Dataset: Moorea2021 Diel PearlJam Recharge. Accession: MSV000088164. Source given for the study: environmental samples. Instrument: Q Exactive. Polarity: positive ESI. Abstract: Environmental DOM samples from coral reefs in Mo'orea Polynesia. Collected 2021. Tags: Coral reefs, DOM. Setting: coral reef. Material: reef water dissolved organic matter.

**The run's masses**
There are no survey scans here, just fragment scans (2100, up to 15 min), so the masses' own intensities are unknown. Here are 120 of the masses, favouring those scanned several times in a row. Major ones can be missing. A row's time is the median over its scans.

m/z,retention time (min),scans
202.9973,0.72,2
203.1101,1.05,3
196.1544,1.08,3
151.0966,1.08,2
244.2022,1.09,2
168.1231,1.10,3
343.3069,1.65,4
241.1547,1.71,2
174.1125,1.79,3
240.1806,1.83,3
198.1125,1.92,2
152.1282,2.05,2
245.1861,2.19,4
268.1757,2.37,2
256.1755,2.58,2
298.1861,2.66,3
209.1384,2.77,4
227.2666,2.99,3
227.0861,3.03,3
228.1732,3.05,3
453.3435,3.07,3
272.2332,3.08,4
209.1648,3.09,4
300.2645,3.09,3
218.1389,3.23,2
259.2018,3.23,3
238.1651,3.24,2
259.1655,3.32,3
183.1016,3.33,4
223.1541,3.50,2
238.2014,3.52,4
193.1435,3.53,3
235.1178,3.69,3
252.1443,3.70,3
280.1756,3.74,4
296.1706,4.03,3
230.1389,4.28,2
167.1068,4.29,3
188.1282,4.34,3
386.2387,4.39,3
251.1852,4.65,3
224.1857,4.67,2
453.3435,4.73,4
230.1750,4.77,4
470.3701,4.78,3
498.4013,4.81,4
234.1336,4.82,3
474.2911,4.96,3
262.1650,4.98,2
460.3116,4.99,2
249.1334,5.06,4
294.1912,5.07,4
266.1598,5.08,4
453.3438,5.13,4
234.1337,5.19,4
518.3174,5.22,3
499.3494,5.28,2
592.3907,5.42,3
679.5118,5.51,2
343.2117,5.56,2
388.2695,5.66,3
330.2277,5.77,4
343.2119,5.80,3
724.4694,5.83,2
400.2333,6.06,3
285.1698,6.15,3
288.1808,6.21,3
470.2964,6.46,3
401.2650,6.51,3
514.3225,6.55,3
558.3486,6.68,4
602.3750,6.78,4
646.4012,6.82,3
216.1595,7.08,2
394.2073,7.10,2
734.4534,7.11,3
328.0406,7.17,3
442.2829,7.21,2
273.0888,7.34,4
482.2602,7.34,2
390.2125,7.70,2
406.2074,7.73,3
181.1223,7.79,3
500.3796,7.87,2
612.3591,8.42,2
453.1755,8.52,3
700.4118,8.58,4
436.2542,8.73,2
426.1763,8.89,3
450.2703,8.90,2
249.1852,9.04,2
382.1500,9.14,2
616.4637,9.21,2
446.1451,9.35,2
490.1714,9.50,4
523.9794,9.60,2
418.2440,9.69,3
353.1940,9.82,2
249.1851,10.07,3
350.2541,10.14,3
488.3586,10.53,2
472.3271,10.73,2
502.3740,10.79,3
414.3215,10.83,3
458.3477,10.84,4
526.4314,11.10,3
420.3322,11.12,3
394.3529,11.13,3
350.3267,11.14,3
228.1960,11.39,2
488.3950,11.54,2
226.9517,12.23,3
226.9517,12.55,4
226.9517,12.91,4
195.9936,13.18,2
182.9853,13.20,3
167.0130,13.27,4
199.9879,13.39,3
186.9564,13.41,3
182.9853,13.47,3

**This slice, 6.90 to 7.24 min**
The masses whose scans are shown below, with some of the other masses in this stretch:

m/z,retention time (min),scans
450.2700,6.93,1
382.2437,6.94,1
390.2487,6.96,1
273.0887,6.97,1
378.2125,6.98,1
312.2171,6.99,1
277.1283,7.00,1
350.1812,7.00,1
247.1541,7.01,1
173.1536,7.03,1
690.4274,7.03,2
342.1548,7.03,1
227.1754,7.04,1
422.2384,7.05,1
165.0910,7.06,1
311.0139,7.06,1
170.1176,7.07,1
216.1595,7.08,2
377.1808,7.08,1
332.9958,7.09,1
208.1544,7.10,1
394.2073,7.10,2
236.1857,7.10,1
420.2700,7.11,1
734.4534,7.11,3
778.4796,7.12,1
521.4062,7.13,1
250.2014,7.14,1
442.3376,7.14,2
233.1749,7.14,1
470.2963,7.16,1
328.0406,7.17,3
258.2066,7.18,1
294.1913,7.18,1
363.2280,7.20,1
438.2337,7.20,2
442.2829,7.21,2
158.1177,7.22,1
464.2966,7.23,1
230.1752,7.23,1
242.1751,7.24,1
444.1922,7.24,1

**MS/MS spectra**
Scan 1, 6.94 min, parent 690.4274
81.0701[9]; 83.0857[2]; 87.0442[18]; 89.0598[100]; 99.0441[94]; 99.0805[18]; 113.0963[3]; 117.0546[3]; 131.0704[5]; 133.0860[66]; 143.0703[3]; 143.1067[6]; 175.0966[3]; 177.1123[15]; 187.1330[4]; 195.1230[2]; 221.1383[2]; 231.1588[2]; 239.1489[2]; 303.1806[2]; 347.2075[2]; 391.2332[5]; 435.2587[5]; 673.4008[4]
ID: Peaks explained: 133.0860 C6H13O3+, 99.0441 C5H7O2+, 89.0598 C4H9O2+. Likely formula C31H60O15 ([M+NH4]+, ion C31H64NO15+). Likely class: Organooxygen compounds.
Structure candidates for C31H60O15 [M+NH4]+, most likely first: 0.19 C#CCOCCOCCOCCOCCOCCOCCOCCOCCOCCOCCOCCOCCOCCOCCO; 0.06 C=CC(=O)OCCOCCOCCOCCOCCOCCOCCOCCOCCOCCOCCOCCOCCOCC; 0.75 other

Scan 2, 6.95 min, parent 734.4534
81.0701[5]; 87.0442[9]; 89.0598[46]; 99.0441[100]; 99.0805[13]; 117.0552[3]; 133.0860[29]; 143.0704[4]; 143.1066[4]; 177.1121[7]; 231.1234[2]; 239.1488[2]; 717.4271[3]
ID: Assigned ions: 99.0441 C5H7O2+, 89.0598 C4H9O2+. Likely formula C33H64O16 ([M+NH4]+, ion C33H68NO16+).

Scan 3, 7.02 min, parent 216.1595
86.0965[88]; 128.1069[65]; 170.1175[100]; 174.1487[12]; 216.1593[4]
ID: [M+H]+ of C11H21NO3: Ethyl 3-(N-butylacetamido)propionate, CCCCN(CCC(=O)OCC)C(C)=O.
Structure candidates for C11H21NO3 [M+H]+, most likely first: 0.96 Ethyl 3-(N-butylacetamido)propionate, CCCCN(CCC(=O)OCC)C(C)=O; 0.04 other

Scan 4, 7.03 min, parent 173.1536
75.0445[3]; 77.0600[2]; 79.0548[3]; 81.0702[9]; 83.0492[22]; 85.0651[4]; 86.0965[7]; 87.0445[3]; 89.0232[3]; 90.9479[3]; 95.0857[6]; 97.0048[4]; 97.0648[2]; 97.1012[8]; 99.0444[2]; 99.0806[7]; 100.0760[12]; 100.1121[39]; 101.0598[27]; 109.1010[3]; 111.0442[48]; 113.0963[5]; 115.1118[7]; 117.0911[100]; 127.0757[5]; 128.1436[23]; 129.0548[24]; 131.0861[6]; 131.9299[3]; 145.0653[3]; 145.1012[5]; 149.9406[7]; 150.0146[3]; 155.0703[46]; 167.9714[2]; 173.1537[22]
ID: Mass differences fit C4H8 to 117.0911. Fragments: 117.0911 C6H13O2+, 101.0598 C5H9O2+, 99.0806 C6H11O+, 97.1012 C7H13+, 83.0492 C5H7O+, 81.0702 C6H9+. Likely formula C10H20O2 ([M+H]+, ion C10H21O2+).

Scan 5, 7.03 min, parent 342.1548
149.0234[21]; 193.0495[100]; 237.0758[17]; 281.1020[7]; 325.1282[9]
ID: Likely formula C16H20O7 ([M+NH4]+, ion C16H24NO7+).
Structure candidates for C16H20O7 [M+NH4]+, most likely first: 0.27 O=C1OCCOCCOCCOCCOC(=O)c2cccc1c2; 0.08 O=C1OCCOCCOCCOCCOC(=O)c2ccccc21; 0.04 O=C1OCCOCCOCCOCCOC(=O)c2ccc1cc2; 0.61 other

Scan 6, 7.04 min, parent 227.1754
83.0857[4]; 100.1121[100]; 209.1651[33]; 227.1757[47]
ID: Ion formula C12H23N2O2+; adduct and structure open.

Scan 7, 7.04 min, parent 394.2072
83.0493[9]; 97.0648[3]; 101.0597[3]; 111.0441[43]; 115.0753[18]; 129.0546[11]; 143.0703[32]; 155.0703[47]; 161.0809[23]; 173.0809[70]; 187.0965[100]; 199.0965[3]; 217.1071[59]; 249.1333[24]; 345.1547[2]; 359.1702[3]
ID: Assigned product ions: 187.0965 C9H15O4+, 173.0809 C8H13O4+. Likely formula C17H28O9 ([M+NH4]+, ion C17H32NO9+). Likely class: Carboxylic acids and derivatives.
Structure candidates for C17H28O9 [M+NH4]+, most likely first: 0.14 COC(=O)CCCCC(=O)OCCOCCOC(=O)CCCCC(=O)O (in silico); 0.86 other

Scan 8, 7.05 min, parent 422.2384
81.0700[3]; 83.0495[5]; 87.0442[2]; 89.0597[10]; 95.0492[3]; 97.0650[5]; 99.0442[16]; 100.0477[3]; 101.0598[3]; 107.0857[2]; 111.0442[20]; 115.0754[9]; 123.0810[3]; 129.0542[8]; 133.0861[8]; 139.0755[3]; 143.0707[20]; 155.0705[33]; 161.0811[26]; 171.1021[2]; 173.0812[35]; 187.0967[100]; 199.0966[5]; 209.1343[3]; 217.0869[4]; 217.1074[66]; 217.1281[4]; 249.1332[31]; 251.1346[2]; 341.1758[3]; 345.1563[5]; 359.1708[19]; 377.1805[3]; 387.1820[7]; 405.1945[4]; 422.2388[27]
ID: Likely formula C19H32O9 ([M+NH4]+, ion C19H36NO9+). A better scan would help confirm this.

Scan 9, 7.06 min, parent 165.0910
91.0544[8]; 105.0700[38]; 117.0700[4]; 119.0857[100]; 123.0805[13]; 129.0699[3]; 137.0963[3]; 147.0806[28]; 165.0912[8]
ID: Fragment formulas: 147.0806 C10H11O+, 123.0805 C8H11O+, 119.0857 C9H11+, 105.0700 C8H9+. Ion formula C10H13O2+; adduct and structure open.

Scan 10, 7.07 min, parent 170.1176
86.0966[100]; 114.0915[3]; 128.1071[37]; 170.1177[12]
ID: Fragments: 128.1071 C7H14NO+, 86.0966 C5H12N+. Ion formula C9H16NO2+; adduct and structure open. May be an in-source fragment.

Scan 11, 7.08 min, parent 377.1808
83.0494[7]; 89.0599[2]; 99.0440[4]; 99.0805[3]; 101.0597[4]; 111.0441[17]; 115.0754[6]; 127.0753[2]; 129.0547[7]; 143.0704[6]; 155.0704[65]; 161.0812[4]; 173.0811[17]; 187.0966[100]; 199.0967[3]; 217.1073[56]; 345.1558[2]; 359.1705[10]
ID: Elutes with scan 7, and the two masses fit one molecule, C17H28O9, as [M+NH4]+ there and [M+H]+ here. The ion is then C17H29O9+.

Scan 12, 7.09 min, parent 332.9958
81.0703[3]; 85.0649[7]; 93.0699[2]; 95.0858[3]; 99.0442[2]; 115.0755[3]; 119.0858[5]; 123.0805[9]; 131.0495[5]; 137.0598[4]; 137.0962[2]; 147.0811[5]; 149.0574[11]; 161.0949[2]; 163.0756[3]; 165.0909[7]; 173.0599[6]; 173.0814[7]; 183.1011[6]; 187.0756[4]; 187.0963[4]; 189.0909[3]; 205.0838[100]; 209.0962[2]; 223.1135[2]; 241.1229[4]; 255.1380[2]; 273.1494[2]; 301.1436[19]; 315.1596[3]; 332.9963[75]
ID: Low-mass fragments fit 123.0805 C8H11O+, 85.0649 C5H9O+.

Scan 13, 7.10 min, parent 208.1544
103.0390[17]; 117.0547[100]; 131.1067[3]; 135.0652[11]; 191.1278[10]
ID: Mass differences fit NH3 to 191.1278. Likely formula C9H18O4 ([M+NH4]+, ion C9H22NO4+). Much of the strong signal is not assigned to this ion.

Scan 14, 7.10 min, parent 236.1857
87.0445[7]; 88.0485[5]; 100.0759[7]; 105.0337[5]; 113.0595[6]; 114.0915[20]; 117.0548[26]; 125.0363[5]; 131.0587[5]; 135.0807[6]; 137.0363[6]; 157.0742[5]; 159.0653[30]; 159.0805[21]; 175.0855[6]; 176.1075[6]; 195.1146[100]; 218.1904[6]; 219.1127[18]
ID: Unknown.

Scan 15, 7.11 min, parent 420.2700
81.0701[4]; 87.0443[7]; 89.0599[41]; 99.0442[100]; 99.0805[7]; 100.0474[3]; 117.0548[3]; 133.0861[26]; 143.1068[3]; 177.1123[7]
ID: Low-mass fragments fit 133.0861 C6H13O3+, 99.0805 C6H11O+, 99.0442 C5H7O2+, 89.0599 C4H9O2+, 87.0443 C4H7O2+. Possible markers: 133.0861 (polyethylene glycol unit), 89.0599 (polyethylene glycol unit).

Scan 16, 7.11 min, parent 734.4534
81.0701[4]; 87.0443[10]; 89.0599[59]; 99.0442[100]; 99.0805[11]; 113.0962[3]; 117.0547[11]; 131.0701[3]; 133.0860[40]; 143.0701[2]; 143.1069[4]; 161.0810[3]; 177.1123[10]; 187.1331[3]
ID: Likely formula C33H64O16 ([M+NH4]+, ion C33H68NO16+).

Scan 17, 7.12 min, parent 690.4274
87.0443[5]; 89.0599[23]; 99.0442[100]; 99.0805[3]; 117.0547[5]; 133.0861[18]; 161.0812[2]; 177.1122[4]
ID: Likely formula C31H60O15 ([M+NH4]+, ion C31H64NO15+). Likely class: Organooxygen compounds.
Structure candidates for C31H60O15 [M+NH4]+, most likely first: 0.19 C#CCOCCOCCOCCOCCOCCOCCOCCOCCOCCOCCOCCOCCOCCOCCO; 0.06 C=CC(=O)OCCOCCOCCOCCOCCOCCOCCOCCOCCOCCOCCOCCOCCOCC; 0.75 other

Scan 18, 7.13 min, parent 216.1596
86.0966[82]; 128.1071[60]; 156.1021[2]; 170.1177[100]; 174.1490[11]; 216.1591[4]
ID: [M+H]+ of C11H21NO3: Ethyl 3-(N-butylacetamido)propionate, CCCCN(CCC(=O)OCC)C(C)=O. Likely class: Carboxylic acids and derivatives.
Structure candidates for C11H21NO3 [M+H]+, most likely first: 0.96 Ethyl 3-(N-butylacetamido)propionate, CCCCN(CCC(=O)OCC)C(C)=O; 0.04 other

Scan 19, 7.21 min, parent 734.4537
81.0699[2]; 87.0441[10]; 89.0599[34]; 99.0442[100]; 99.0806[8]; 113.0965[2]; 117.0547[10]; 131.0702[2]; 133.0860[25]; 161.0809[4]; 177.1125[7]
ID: Likely formula C33H64O16 ([M+NH4]+, ion C33H68NO16+).

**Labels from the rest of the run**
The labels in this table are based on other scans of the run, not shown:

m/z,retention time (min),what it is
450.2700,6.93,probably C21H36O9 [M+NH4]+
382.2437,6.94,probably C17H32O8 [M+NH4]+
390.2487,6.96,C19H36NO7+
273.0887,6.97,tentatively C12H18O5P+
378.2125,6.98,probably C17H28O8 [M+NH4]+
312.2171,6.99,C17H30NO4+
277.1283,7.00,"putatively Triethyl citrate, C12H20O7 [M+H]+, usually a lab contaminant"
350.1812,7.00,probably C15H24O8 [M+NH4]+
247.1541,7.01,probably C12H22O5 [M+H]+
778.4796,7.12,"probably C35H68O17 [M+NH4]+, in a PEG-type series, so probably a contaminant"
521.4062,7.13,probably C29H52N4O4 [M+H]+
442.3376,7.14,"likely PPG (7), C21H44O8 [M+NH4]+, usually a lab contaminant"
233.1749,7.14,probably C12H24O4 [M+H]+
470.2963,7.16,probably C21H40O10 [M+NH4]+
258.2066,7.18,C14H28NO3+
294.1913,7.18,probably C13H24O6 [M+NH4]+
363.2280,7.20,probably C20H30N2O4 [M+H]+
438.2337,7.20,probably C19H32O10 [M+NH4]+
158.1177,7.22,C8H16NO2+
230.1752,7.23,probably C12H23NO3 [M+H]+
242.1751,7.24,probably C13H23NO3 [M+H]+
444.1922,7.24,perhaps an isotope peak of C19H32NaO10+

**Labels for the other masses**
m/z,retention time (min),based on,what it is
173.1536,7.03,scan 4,probably C10H20O2 [M+H]+
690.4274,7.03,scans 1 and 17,"probably C31H60O15 [M+NH4]+, in a PEG-type series, so probably a contaminant"
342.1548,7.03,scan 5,probably C16H20O7 [M+NH4]+
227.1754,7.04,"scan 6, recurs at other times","C12H23N2O2+ (perhaps background, or a peak's tail)"
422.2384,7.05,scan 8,probably C19H32O9 [M+NH4]+
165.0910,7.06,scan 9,C10H13O2+
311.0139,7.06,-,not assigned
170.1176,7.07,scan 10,C9H16NO2+
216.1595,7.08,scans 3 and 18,"Ethyl 3-(N-butylacetamido)propionate, C11H21NO3 [M+H]+"
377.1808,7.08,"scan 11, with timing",probably [M+H]+ of the molecule that gives 394.2073 (C17H28O9)
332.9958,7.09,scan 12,not assigned
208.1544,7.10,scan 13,probably C9H18O4 [M+NH4]+ (the spectrum may be mixed)
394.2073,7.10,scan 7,probably C17H28O9 [M+NH4]+
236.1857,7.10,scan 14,not assigned
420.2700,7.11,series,"likely an ethoxylated polymer, in a series with steps of C2H4O"
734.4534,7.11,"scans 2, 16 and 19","probably C33H64O16 [M+NH4]+, in a PEG-type series, so probably a contaminant"
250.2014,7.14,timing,probably [M+NH4]+ of the molecule that gives 233.1749 (C12H24O4)
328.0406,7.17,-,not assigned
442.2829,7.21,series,"likely an ethoxylated polymer, in a series with steps of C2H4O"
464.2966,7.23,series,"likely an ethoxylated polymer, in a series with steps of C2H4O"

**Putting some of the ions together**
- At 7.10 min, 2 masses probably come from one molecule, C17H28O9: 394.2073 [M+NH4]+ and 377.1808 [M+H]+.
- At 7.14 min, 2 masses probably come from one molecule, C12H24O4: 233.1749 [M+H]+ and 250.2014 [M+NH4]+.